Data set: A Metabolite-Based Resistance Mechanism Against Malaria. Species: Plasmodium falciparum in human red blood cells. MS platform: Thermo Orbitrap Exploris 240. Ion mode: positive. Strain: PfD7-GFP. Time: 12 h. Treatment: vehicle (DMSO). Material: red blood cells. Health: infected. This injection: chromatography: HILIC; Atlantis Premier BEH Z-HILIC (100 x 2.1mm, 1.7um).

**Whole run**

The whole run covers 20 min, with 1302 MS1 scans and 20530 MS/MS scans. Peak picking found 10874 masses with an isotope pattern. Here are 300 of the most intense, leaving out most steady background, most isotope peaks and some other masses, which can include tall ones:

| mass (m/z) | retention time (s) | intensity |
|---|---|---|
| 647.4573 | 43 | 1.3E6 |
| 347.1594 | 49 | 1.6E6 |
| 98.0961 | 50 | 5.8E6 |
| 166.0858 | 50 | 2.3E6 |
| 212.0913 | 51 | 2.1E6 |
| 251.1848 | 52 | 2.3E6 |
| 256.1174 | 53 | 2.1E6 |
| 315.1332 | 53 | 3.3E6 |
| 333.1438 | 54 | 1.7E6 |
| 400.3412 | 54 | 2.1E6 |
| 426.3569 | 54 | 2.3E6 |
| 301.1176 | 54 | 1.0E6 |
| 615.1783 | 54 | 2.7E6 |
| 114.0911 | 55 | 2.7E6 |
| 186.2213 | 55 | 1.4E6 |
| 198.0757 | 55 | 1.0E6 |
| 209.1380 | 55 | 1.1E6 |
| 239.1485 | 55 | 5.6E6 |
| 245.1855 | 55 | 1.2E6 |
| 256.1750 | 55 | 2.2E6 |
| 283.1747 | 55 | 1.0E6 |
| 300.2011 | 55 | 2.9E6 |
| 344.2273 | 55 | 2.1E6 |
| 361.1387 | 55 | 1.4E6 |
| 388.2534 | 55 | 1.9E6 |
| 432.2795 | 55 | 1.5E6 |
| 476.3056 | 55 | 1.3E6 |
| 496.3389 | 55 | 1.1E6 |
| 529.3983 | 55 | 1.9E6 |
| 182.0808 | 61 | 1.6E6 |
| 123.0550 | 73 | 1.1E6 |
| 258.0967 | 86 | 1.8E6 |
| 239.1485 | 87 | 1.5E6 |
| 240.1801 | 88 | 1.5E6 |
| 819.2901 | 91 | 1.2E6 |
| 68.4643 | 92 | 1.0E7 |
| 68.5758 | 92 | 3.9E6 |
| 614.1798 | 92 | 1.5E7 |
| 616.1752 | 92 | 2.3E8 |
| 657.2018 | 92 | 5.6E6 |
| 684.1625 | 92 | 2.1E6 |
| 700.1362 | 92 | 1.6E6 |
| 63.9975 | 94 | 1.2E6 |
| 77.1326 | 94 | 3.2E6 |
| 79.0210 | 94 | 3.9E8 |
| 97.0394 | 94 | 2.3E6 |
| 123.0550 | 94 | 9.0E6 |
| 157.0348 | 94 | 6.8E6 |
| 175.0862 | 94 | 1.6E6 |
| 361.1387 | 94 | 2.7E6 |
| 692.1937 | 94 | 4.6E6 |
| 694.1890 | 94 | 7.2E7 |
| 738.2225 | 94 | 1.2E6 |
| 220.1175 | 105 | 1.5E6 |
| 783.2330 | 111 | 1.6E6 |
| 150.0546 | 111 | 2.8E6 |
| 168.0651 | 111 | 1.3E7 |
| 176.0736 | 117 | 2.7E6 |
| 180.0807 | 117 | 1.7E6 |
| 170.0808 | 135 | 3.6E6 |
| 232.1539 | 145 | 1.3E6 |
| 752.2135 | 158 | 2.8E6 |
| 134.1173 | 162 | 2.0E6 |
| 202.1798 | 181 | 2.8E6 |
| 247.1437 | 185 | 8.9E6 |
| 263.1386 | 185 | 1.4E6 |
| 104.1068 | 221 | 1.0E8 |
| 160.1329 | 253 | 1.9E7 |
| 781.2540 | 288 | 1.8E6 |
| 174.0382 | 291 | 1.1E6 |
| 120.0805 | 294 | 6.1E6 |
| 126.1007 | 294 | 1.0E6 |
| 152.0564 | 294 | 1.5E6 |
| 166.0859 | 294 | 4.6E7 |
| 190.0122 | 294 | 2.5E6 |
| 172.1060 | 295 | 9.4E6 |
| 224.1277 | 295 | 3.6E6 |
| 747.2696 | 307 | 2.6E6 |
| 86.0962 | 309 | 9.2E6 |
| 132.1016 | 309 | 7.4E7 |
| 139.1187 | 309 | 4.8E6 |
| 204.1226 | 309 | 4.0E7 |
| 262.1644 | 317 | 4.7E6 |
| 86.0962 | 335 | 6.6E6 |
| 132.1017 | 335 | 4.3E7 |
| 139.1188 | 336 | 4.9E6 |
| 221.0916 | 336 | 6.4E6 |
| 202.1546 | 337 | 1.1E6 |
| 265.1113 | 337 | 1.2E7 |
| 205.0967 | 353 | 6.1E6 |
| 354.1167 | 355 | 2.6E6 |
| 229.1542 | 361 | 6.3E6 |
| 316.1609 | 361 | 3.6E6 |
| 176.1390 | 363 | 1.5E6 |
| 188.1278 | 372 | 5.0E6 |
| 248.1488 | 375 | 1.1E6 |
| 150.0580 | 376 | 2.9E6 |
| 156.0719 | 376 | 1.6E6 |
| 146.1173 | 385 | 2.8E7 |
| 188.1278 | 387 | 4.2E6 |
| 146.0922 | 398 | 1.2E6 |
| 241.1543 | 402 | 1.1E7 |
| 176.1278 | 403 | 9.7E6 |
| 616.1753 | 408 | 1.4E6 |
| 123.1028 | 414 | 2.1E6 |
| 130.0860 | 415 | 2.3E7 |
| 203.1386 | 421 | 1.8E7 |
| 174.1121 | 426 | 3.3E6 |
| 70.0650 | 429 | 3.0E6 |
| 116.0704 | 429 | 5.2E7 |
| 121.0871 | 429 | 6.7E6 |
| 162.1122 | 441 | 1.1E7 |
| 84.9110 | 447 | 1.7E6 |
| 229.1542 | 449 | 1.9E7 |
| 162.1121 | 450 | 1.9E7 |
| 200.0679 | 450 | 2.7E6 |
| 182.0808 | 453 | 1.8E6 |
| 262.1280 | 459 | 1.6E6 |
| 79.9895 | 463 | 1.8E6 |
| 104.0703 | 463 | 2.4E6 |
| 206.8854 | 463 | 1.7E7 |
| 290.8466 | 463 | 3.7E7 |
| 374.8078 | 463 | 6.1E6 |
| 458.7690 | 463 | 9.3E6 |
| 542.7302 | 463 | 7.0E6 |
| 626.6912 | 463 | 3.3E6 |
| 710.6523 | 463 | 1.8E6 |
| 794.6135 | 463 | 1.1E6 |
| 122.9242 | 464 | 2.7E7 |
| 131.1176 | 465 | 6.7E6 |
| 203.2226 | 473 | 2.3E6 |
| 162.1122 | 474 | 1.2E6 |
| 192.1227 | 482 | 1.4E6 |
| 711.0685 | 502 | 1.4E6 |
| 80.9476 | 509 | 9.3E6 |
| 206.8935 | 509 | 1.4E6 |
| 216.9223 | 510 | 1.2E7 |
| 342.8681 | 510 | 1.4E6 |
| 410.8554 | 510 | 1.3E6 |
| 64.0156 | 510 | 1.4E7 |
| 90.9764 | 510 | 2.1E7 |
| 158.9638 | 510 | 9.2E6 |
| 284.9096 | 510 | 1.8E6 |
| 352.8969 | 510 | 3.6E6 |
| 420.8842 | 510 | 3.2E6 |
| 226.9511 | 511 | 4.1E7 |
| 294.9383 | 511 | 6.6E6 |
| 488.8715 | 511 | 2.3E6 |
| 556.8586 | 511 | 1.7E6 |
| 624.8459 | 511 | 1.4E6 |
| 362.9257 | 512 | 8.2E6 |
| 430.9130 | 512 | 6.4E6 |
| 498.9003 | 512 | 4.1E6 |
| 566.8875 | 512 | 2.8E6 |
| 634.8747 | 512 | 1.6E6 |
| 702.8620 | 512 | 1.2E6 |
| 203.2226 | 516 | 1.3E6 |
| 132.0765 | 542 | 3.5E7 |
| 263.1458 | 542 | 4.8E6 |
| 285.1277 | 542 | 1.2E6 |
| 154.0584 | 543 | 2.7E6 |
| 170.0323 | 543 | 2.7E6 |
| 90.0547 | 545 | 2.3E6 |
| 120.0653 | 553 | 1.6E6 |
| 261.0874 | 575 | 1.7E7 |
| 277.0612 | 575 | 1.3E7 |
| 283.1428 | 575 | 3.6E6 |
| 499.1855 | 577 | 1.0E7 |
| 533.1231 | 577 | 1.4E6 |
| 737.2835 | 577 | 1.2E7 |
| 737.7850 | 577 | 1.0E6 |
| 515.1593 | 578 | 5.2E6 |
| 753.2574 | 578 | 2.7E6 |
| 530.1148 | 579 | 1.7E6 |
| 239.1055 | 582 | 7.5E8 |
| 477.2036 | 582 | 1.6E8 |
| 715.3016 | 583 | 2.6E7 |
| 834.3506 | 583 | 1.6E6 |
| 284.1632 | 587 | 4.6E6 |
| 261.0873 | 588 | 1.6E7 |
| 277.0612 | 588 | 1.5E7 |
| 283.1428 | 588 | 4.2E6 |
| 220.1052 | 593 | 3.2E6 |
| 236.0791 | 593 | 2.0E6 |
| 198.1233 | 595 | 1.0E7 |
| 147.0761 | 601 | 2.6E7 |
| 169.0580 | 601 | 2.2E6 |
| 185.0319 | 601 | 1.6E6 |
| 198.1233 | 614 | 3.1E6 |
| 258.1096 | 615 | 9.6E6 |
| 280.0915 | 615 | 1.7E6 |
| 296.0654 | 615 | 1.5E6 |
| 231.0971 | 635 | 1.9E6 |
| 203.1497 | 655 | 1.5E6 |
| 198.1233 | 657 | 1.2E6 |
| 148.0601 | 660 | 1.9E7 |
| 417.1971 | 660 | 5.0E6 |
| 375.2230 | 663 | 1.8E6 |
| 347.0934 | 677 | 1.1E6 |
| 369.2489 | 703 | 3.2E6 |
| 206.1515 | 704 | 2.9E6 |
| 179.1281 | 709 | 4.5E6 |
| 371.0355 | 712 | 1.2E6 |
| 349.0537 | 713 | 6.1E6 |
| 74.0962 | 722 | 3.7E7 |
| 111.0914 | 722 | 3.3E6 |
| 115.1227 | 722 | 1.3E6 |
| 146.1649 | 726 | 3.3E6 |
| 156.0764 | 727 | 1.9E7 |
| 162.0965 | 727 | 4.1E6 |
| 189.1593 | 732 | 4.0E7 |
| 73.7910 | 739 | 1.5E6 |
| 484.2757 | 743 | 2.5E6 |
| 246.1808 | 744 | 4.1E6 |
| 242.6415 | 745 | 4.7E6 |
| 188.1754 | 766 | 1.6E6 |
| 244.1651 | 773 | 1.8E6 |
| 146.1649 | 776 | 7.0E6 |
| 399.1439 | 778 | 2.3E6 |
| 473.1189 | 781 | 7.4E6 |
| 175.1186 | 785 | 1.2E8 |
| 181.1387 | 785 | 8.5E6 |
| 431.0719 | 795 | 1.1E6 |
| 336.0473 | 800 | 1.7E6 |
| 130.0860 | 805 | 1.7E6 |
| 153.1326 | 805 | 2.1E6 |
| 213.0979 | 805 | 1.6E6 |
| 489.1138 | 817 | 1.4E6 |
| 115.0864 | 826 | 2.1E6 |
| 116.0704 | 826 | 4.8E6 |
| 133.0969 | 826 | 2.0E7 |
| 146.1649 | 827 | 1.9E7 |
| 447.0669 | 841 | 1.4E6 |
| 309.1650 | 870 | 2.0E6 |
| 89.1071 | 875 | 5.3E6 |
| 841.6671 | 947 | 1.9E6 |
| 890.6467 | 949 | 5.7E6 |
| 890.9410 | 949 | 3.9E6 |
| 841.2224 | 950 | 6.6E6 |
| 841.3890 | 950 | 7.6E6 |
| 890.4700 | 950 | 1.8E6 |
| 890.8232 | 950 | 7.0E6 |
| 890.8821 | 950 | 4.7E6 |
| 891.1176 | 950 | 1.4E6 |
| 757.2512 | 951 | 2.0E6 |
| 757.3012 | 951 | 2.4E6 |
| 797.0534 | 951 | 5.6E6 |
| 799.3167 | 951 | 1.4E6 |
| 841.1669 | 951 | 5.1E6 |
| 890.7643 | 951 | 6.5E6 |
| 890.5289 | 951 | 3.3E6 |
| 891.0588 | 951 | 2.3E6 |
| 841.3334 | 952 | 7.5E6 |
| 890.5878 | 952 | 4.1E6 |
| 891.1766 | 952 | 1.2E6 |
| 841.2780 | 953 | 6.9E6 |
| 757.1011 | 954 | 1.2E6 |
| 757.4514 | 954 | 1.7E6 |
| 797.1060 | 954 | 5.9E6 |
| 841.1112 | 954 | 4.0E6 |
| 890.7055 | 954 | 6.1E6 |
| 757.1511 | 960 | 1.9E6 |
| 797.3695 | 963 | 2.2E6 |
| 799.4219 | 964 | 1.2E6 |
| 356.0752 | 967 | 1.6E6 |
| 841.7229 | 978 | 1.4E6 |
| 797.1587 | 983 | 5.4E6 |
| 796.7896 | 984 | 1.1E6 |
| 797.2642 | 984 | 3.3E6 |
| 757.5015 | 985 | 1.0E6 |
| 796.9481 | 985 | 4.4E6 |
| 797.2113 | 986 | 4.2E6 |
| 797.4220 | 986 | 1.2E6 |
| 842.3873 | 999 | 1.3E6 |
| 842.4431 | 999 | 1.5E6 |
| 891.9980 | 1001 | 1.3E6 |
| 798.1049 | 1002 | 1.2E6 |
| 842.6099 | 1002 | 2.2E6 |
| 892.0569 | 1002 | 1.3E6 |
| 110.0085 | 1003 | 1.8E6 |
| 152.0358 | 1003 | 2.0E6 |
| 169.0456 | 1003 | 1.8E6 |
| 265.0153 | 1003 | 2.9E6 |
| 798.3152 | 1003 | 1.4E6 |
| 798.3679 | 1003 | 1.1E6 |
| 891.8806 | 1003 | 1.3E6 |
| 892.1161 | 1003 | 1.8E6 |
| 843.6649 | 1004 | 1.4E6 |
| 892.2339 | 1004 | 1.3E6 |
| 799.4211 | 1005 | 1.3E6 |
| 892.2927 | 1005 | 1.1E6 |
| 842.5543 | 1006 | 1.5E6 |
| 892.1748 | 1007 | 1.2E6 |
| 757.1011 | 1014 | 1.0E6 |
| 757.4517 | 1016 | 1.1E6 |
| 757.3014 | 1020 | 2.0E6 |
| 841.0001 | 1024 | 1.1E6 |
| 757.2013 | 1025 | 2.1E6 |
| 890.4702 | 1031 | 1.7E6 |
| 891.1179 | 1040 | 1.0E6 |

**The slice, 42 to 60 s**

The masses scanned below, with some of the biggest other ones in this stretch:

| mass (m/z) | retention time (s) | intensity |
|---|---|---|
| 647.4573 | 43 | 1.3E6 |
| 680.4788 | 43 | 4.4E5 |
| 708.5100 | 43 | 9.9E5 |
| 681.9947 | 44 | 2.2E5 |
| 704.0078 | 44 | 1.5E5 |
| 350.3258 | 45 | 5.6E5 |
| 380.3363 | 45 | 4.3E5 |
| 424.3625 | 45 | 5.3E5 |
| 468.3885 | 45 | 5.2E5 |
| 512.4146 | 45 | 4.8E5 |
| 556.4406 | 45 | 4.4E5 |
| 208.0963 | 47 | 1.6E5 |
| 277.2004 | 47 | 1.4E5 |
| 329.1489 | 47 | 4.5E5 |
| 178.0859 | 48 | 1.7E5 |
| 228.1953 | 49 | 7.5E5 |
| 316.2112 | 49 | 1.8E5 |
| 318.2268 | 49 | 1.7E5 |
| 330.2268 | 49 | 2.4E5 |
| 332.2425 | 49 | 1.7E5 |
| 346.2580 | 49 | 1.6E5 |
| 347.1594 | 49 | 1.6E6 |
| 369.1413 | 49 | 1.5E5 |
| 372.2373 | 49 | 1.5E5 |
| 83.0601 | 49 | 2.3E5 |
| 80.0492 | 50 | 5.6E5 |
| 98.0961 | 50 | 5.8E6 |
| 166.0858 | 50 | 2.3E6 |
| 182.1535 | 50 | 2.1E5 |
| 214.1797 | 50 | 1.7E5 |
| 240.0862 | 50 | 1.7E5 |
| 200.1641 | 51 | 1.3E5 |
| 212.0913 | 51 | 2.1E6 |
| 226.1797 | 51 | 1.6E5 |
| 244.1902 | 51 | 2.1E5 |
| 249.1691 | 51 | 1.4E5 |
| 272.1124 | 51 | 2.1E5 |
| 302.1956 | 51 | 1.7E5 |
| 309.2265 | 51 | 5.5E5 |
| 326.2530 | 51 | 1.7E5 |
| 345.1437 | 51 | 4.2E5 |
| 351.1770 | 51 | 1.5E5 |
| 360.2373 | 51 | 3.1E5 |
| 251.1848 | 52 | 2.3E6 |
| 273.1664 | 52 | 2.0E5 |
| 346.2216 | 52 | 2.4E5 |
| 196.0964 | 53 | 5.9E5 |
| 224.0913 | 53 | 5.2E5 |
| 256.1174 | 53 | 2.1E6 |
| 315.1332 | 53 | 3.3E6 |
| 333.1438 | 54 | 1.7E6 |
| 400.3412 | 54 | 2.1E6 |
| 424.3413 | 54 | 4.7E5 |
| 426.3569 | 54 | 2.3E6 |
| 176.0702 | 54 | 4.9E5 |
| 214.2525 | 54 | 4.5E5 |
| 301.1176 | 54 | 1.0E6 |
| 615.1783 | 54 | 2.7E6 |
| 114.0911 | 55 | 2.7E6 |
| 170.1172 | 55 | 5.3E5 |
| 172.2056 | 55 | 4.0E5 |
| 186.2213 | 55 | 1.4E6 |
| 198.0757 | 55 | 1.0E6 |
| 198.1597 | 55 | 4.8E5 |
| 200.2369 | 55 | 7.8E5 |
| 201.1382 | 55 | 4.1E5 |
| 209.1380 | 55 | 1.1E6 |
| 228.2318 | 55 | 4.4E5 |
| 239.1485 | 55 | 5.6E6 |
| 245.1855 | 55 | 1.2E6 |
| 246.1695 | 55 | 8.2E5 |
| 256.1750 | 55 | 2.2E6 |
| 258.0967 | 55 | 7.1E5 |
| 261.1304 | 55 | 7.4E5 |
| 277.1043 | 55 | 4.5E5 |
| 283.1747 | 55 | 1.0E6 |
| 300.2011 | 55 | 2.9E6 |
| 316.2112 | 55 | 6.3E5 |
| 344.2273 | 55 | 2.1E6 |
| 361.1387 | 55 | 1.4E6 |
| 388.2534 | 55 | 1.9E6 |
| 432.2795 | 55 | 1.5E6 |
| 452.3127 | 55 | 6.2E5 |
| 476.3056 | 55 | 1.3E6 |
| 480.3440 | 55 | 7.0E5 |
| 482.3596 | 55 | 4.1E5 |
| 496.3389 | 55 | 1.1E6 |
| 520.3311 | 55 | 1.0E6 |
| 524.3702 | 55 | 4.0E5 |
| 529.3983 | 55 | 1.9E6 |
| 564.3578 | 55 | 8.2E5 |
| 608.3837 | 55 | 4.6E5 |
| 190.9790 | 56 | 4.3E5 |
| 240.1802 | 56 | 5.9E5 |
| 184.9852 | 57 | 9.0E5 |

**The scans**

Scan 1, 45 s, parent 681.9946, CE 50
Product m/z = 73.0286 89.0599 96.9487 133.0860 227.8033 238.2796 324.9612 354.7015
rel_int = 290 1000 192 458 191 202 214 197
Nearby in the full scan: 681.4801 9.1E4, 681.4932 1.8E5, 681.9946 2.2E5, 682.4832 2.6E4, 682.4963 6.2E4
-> Low-mass fragments fit 133.0860 C6H13O3+, 89.0599 C4H9O2+, 73.0286 C3H5O2+. Possible markers: 133.0860 (polyethylene glycol unit), 89.0599 (polyethylene glycol unit). No formula scored well. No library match.

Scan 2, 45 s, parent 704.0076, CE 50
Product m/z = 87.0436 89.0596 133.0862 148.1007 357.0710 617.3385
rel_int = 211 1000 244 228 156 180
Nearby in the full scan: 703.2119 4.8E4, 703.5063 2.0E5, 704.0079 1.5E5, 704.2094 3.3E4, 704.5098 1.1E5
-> Low-mass fragments fit 133.0862 C6H13O3+, 89.0596 C4H9O2+, 87.0436 C4H7O2+. Possible markers: 133.0862 (polyethylene glycol unit), 89.0596 (polyethylene glycol unit). No formula scored well. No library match.

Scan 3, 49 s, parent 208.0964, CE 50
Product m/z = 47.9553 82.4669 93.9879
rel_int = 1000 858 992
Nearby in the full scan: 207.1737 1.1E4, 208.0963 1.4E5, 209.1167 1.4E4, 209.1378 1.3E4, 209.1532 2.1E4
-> Composition C11H14NO3+; not identified further. This scan alone may not settle the call. Much of the strong signal is not assigned to this ion.

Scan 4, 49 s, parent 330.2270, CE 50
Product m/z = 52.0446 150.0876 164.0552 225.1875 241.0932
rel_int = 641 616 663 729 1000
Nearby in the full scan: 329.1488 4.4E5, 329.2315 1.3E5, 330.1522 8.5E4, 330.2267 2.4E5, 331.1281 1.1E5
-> Tentative composition C17H32NO5+. Much of the strong signal is not assigned to this ion.

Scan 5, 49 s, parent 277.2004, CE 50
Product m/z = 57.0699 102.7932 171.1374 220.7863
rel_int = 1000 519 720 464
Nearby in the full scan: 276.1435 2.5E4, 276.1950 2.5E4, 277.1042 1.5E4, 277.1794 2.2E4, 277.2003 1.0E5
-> Composition C14H29O5+; not identified further. Estimated probability 0.97.
Annotated peaks: 171.1374: C10H19O2+ (loss of C4H10O3); 57.0699: C4H9+
Chance of each structure for C14H28O5 [M+H]+: 2-[2-(2-hydroxyethoxy)ethoxy]ethyl 2-ethylhexanoate, CCCCC(CC)C(=O)OCCOCCOCCO (0.28); 2-[2-(2-hydroxyethoxy)ethoxy]ethyl octanoate, CCCCCCCC(=O)OCCOCCOCCO (0.07); 2-[2-(2-hydroxyethoxy)ethoxy]ethyl 6-methylheptanoate, CC(C)CCCCC(=O)OCCOCCOCCO (0.07); not listed (0.58)

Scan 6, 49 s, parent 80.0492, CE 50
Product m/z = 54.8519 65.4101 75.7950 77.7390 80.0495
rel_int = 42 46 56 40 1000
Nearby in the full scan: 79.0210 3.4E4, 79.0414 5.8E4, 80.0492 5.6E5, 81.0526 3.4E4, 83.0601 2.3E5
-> Composition C5H6N+; not identified further. May be an in-source fragment.

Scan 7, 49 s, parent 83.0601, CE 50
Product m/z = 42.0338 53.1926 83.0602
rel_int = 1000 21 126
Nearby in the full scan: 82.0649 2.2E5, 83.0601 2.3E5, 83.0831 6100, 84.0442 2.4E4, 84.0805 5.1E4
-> Composition C4H7N2+; not identified further. This scan alone may not settle the call. Estimated probability 0.98.
Annotated peaks: 83.0602: precursor; 42.0338: C2H4N+ (loss of C2H3N)

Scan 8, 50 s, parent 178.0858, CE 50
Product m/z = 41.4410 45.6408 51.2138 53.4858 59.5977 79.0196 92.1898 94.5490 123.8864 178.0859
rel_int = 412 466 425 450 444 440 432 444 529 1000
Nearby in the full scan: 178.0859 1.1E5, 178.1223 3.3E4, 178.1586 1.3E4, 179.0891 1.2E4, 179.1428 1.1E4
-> Composition C10H12NO2+; not identified further. This scan alone may not settle the call. Much of the strong signal is not assigned to this ion.

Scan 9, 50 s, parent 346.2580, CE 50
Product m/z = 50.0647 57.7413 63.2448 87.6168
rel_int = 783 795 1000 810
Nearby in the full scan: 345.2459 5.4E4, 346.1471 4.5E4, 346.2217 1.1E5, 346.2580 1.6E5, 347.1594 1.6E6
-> Tentative composition C18H36NO5+. Another ion of the same compound would help confirm this. Much of the strong signal is not assigned to this ion. The spectrum may be mixed.

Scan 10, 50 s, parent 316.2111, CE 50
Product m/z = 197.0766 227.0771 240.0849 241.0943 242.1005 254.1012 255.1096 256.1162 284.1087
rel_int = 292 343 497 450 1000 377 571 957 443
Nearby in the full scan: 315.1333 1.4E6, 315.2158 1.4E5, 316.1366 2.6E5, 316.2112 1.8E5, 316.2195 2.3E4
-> Composition C16H30NO5+; not identified further. This scan alone may not settle the call. Much of the strong signal is not assigned to this ion. The spectrum may be mixed.

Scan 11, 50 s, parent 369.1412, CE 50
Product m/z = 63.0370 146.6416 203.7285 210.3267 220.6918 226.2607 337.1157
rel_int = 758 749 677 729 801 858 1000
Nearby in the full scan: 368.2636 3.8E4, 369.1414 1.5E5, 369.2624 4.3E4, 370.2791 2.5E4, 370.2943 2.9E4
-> Composition C18H22N2NaO5+; not identified further. Another ion of the same compound would help confirm this. Much of the strong signal is not assigned to this ion.

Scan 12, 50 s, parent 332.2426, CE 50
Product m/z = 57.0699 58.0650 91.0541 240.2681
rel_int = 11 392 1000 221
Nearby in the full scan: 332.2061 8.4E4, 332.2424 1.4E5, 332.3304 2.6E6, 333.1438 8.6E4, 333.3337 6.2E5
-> Tentative composition C17H34NO5+. Estimated probability 0.52. The spectrum may be mixed.
Annotated peaks: 91.0541: C7H7+; 58.0650: C3H8N+

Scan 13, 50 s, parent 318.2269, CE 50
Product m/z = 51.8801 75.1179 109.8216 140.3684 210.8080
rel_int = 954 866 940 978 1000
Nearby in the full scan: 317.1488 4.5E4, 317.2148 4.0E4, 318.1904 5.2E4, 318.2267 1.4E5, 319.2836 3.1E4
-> Tentative composition C16H32NO5+. Another ion of the same compound would help confirm this. Much of the strong signal is not assigned to this ion.

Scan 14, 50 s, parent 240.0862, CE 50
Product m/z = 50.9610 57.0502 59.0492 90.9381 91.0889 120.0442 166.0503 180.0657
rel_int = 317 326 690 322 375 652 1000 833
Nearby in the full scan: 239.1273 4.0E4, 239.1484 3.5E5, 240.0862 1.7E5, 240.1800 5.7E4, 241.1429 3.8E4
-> Tentative composition C11H14NO5+. Estimated probability 0.73.
Annotated peaks: 180.0657: C9H10NO3+ (loss of C2H4O2); 166.0503: C8H8NO3+ (loss of C3H6O2); 120.0442: C7H6NO+ (loss of C4H8O4); 59.0492: C3H7O+ (loss of C8H7NO4)
Chance of each structure for C11H13NO5 [M+H]+: COC(=O)Cc1c(C)[nH]c(C(=O)OC)c1C=O (0.04); ethyl 2-(4-methoxy-2-nitrophenyl)acetate, CCOC(=O)Cc1ccc(OC)cc1[N+](=O)[O-] (0.04); COC(=O)c1cncc(C(O)C(=O)OC)c1C (in silico) (0.03); not listed (0.89)

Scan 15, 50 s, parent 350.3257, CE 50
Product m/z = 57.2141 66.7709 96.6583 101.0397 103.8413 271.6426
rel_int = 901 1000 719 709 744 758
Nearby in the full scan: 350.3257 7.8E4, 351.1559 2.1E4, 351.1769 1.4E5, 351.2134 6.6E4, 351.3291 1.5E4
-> Composition C19H44NO4+; not identified further. This scan alone may not settle the call. Much of the strong signal is not assigned to this ion.

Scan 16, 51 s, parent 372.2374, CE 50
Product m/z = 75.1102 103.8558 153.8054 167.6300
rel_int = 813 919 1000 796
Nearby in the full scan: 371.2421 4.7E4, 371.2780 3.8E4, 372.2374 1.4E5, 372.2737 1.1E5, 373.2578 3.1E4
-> Tentative composition C19H34NO6+. Another ion of the same compound would help confirm this. Much of the strong signal is not assigned to this ion. The spectrum may be mixed.

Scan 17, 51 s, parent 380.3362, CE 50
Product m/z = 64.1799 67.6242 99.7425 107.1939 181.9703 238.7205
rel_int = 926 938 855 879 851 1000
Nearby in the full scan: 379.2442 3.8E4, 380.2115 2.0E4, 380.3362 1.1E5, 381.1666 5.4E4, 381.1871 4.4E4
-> Composition C20H46NO5+; not identified further. This scan alone may not settle the call. Much of the strong signal is not assigned to this ion.

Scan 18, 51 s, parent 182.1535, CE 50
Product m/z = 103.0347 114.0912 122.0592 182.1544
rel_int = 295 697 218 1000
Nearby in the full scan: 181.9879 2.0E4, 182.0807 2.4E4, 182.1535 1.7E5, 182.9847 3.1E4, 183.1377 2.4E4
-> C11H20NO+; most likely C11H19NO as [M+H]+. No structure assigned. Estimated probability 0.79.
Annotated peaks: 182.1544: precursor; 114.0912: C6H12NO+ (loss of C5H8)

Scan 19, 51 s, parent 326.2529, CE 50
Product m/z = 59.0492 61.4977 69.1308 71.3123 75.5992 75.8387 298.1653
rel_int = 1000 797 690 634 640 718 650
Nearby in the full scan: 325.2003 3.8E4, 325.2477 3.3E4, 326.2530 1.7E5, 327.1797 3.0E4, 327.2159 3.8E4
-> Composition C15H36NO6+; not identified further. Another ion of the same compound would help confirm this. Much of the strong signal is not assigned to this ion.

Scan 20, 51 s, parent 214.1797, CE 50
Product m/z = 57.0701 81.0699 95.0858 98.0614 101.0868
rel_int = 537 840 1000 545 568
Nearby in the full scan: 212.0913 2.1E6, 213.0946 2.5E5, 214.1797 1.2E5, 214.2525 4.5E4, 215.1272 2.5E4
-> Composition C12H24NO2+; not identified further. Estimated probability 1.00.
Annotated peaks: 95.0858: C7H11+ (loss of C5H13NO2); 81.0699: C6H9+ (loss of C6H15NO2); 57.0701: C4H9+ (loss of C8H15NO2)

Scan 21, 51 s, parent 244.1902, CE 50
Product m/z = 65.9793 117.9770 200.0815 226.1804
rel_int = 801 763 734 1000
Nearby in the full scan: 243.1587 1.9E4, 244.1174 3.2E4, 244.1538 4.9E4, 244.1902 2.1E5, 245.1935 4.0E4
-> Composition C13H26NO3+; not identified further. Much of the strong signal is not assigned to this ion.

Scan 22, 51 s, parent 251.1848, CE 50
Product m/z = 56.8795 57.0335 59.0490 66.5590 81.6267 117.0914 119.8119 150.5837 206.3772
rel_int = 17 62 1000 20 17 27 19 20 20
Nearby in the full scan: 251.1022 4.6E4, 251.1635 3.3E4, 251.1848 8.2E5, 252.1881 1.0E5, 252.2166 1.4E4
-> Tentatively Tetrapropylene glycol, CC(O)COC(C)COC(C)COC(C)CO (C12H26O5, [M+H]+). Estimated probability 0.53.
Annotated peaks: 59.0490: C3H7O+ (loss of C9H20O4); 57.0335: C3H5O+
Chance of each structure for C12H26O5 [M+H]+: Tetrapropylene glycol, CC(O)COC(C)COC(C)COC(C)CO (0.53); CC(O)COCC(C)OC(C)COCC(C)O (0.07); 1-[2-[2-(2-hydroxypropoxy)propoxy]propoxy]propan-2-ol, CC(O)COCC(C)OCC(C)OCC(C)O (0.06); 3-[3-[3-(3-hydroxypropoxy)propoxy]propoxy]propan-1-ol, OCCCOCCCOCCCOCCCO (0.04); not listed (0.30)

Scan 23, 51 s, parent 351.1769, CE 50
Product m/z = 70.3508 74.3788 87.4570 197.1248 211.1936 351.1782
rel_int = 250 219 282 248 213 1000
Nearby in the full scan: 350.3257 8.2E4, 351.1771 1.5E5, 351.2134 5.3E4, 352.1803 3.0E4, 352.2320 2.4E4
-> Composition C17H28NaO6+; not identified further. Another ion of the same compound would help confirm this. Much of the strong signal is not assigned to this ion.

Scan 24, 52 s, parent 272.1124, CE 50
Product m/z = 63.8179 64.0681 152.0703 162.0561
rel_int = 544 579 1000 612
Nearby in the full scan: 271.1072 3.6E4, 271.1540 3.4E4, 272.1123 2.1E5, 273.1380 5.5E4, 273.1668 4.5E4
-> Composition C12H18NO6+; not identified further. This scan alone may not settle the call.

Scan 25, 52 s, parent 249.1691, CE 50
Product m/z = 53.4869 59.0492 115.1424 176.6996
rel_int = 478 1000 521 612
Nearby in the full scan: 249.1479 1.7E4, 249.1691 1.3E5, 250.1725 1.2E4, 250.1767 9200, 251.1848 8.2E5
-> Composition C12H25O5+; not identified further. This scan alone may not settle the call. Much of the strong signal is not assigned to this ion.

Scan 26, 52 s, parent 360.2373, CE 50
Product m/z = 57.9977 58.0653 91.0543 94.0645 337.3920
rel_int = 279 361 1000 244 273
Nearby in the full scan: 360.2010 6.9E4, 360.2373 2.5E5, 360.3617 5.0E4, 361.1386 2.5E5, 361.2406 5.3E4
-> Tentative composition C18H34NO6+. Estimated probability 0.58.
Annotated peaks: 94.0645: C6H8N+; 91.0543: C7H7+; 58.0653: C3H8N+

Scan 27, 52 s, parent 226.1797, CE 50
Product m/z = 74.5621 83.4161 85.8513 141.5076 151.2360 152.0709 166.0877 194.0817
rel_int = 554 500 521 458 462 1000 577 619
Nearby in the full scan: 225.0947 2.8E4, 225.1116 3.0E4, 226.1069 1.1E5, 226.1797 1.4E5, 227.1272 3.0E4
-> Composition C13H24NO2+; not identified further. This scan alone may not settle the call. Much of the strong signal is not assigned to this ion. The spectrum may be mixed.

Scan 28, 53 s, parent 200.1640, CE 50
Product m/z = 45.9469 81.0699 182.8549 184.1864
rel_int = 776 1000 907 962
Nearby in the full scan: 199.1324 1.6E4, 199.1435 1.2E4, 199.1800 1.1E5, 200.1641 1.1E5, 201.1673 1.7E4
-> Composition C11H22NO2+; not identified further. Much of the strong signal is not assigned to this ion.

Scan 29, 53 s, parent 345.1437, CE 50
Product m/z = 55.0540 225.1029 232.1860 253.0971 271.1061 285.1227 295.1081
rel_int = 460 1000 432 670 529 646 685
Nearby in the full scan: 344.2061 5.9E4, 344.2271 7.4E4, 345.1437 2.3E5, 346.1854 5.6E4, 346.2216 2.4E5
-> C18H21N2O5+; most likely C18H20N2O5 as [M+H]+. No structure assigned. Estimated probability 0.84.
Annotated peaks: 295.1081: C17H15N2O3+; 285.1227: C16H17N2O3+ (loss of C2H4O2); 253.0971: C15H13N2O2+ (loss of C3H8O3); 225.1029: C14H13N2O+ (loss of C4H8O4); 55.0540: C4H7+

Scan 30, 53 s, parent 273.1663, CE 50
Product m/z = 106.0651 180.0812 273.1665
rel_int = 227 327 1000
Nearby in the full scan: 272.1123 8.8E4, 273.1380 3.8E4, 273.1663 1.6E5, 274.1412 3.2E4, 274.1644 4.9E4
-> Elutes with scan 22, and together they fit one molecule, C12H26O5, as [M+H]+ there and [M+Na]+ here. The ion is then C12H26NaO5+.

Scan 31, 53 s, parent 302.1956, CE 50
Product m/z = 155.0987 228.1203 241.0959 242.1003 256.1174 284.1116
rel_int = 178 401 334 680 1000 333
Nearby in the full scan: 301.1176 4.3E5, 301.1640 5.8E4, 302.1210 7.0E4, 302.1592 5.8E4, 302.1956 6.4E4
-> Tentative composition C15H28NO5+. This scan alone may not settle the call. Much of the strong signal is not assigned to this ion. The spectrum may be mixed.

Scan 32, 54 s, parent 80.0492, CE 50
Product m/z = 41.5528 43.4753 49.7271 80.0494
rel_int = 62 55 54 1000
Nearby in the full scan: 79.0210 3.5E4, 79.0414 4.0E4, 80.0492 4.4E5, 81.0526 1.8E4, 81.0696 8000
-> Composition C5H6N+; not identified further. May be an in-source fragment.

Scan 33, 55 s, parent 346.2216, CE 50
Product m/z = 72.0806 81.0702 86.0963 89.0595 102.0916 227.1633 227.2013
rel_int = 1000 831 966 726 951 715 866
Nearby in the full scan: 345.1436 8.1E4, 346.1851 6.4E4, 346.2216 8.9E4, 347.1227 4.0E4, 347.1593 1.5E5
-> Tentative composition C17H32NO6+. Estimated probability 0.68. The spectrum may be mixed.
Annotated peaks: 227.1633: C13H23O3+ (loss of C4H9NO3); 102.0916: C5H12NO+; 89.0595: C4H9O2+; 86.0963: C5H12N+; 81.0702: C6H9+; 72.0806: C4H10N+
Chance of each structure for C17H31NO6 [M+H]+: CN(C)CCCOC1C(C2COC(C)(C)O2)OC2OC(C)(C)OC21 (0.17); not listed (0.83)

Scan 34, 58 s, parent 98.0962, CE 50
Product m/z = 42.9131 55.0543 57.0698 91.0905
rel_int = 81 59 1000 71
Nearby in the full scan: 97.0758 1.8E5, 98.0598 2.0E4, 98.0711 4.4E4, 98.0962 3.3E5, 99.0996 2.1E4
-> Composition C6H12N+; not identified further. Estimated probability 0.99.
Annotated peaks: 57.0698: C4H9+ (loss of C2H3N); 55.0543: C4H7+ (loss of C2H5N)

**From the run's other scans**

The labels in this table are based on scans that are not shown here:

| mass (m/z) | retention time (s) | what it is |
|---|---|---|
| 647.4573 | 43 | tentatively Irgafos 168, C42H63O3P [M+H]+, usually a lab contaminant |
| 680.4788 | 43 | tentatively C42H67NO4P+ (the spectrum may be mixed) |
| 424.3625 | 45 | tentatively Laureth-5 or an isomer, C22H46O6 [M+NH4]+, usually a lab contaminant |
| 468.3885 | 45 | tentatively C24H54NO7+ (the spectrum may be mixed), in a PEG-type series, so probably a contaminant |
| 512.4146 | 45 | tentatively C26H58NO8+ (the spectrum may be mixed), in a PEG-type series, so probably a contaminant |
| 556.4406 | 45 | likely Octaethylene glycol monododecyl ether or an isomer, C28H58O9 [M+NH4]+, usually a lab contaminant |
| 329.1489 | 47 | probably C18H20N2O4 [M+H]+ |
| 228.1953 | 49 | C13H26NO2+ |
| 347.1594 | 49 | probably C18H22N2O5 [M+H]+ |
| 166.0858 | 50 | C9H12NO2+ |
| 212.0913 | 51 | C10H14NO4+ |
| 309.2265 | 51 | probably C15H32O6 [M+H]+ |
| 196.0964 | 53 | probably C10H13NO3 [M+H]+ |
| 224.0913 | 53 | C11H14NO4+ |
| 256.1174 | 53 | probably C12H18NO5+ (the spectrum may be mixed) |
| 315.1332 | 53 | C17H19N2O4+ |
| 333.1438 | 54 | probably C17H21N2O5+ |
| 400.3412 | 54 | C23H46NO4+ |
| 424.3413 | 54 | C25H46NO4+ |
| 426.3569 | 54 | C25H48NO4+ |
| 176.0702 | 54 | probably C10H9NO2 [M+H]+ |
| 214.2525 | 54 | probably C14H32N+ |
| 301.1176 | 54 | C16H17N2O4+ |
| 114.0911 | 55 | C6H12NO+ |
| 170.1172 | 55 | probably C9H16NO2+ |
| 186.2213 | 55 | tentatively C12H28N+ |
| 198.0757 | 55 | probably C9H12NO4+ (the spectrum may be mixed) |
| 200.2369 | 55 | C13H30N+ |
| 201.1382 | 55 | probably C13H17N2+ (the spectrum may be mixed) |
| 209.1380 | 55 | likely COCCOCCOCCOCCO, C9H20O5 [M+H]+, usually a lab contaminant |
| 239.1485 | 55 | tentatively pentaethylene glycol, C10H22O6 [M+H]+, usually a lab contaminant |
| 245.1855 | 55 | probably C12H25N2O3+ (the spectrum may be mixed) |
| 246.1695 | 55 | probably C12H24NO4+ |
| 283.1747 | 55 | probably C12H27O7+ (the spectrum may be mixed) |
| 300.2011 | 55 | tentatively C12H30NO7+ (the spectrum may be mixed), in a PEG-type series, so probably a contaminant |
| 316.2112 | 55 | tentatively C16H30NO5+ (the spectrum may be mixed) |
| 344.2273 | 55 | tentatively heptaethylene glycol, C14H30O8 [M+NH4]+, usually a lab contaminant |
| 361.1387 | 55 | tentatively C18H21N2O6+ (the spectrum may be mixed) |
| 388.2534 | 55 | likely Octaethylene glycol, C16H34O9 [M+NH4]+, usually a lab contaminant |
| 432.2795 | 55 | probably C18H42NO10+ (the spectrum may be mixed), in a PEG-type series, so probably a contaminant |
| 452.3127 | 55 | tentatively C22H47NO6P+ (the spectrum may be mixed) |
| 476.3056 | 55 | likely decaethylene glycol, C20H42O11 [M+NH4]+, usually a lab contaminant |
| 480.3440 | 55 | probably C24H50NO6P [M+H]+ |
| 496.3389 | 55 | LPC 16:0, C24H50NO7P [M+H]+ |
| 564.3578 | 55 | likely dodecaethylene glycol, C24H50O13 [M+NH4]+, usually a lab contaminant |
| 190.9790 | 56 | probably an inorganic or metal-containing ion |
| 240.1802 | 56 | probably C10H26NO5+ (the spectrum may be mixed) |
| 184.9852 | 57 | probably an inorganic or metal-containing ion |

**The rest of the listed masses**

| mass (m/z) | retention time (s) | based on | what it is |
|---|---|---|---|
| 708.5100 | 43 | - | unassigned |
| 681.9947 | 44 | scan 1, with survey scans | probably an isotope peak of 681.4939 |
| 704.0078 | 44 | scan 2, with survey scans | probably an isotope peak of 703.5060 |
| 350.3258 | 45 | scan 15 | probably C19H44NO4+ (the spectrum may be mixed) |
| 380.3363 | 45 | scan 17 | probably C20H46NO5+ (the spectrum may be mixed), in a PEG-type series, so probably a contaminant |
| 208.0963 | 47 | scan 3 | probably C11H14NO3+ (the spectrum may be mixed) |
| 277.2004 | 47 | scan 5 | C14H29O5+ |
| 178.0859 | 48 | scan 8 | probably C10H12NO2+ (the spectrum may be mixed) |
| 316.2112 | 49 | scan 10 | probably C16H30NO5+ (the spectrum may be mixed) |
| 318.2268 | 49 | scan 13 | tentatively C16H32NO5+ (the spectrum may be mixed) |
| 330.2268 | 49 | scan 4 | tentatively C17H32NO5+ (the spectrum may be mixed) |
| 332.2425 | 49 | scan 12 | tentatively C17H34NO5+ (the spectrum may be mixed) |
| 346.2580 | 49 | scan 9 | tentatively C18H36NO5+ (the spectrum may be mixed) |
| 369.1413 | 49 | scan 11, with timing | probably [M+Na]+ of the molecule that gives 347.1594 (C18H22N2O5) |
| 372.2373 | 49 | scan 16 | tentatively C19H34NO6+ (the spectrum may be mixed) |
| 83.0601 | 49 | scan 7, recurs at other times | probably C4H7N2+ (perhaps background, or a peak's tail) |
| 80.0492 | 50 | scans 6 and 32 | probably C5H6N+ |
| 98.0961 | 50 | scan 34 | C6H12N+ |
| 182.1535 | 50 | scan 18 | probably C11H19NO [M+H]+ |
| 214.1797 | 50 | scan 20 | C12H24NO2+ |
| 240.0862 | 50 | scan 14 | tentatively C11H14NO5+ |
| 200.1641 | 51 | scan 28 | probably C11H22NO2+ (the spectrum may be mixed) |
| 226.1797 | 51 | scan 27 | probably C13H24NO2+ (the spectrum may be mixed) |
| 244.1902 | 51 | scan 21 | probably C13H26NO3+ (the spectrum may be mixed) |
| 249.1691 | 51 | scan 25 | probably C12H25O5+ (the spectrum may be mixed) |
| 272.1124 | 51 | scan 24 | probably C12H18NO6+ |
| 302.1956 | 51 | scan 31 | tentatively C15H28NO5+ (the spectrum may be mixed) |
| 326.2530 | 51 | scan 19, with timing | probably [M+NH4]+ of the molecule that gives 309.2265 (C15H32O6) |
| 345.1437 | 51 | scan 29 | probably C18H20N2O5 [M+H]+ |
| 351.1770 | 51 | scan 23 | probably C17H28NaO6+ (the spectrum may be mixed) |
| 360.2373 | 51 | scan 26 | tentatively C18H34NO6+ |
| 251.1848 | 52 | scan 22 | tentatively Tetrapropylene glycol, C12H26O5 [M+H]+, usually a lab contaminant |
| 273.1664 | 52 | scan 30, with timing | probably [M+Na]+ of the molecule that gives 251.1848 (tentatively Tetrapropylene glycol), usually a lab contaminant |
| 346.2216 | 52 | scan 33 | tentatively C17H32NO6+ (the spectrum may be mixed) |
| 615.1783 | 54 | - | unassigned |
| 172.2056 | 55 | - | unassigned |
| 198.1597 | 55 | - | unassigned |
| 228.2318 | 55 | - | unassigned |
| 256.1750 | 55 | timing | probably [M+NH4]+ of the molecule that gives 239.1485 (tentatively pentaethylene glycol), usually a lab contaminant |
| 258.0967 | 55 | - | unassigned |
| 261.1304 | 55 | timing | probably [M+Na]+ of the molecule that gives 239.1485 (tentatively pentaethylene glycol), usually a lab contaminant |
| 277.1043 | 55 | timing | probably [M+K]+ of the molecule that gives 239.1485 (tentatively pentaethylene glycol), usually a lab contaminant |
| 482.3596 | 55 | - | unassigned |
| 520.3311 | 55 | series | likely a PEG-type polymer or detergent, one of a series 44.026 Da apart in neutral mass |
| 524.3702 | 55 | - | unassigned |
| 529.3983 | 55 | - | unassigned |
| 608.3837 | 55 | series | likely a PEG-type polymer or detergent, one of a series 44.026 Da apart in neutral mass |

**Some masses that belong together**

- At 49 s, 2 masses probably come from one molecule, C18H22N2O5: 347.1594 [M+H]+ and 369.1413 [M+Na]+.
- At 51 s, 2 masses probably come from one molecule, C15H32O6: 309.2265 [M+H]+ and 326.2530 [M+NH4]+.
- At 52 s, 2 masses probably come from one molecule, tentatively Tetrapropylene glycol (C12H26O5), usually a lab contaminant: 251.1848 [M+H]+ and 273.1664 [M+Na]+.
- At 55 s, 4 masses probably come from one molecule, tentatively pentaethylene glycol (C10H22O6), usually a lab contaminant: 239.1485 [M+H]+, 261.1304 [M+Na]+, 256.1750 [M+NH4]+ and 277.1043 [M+K]+.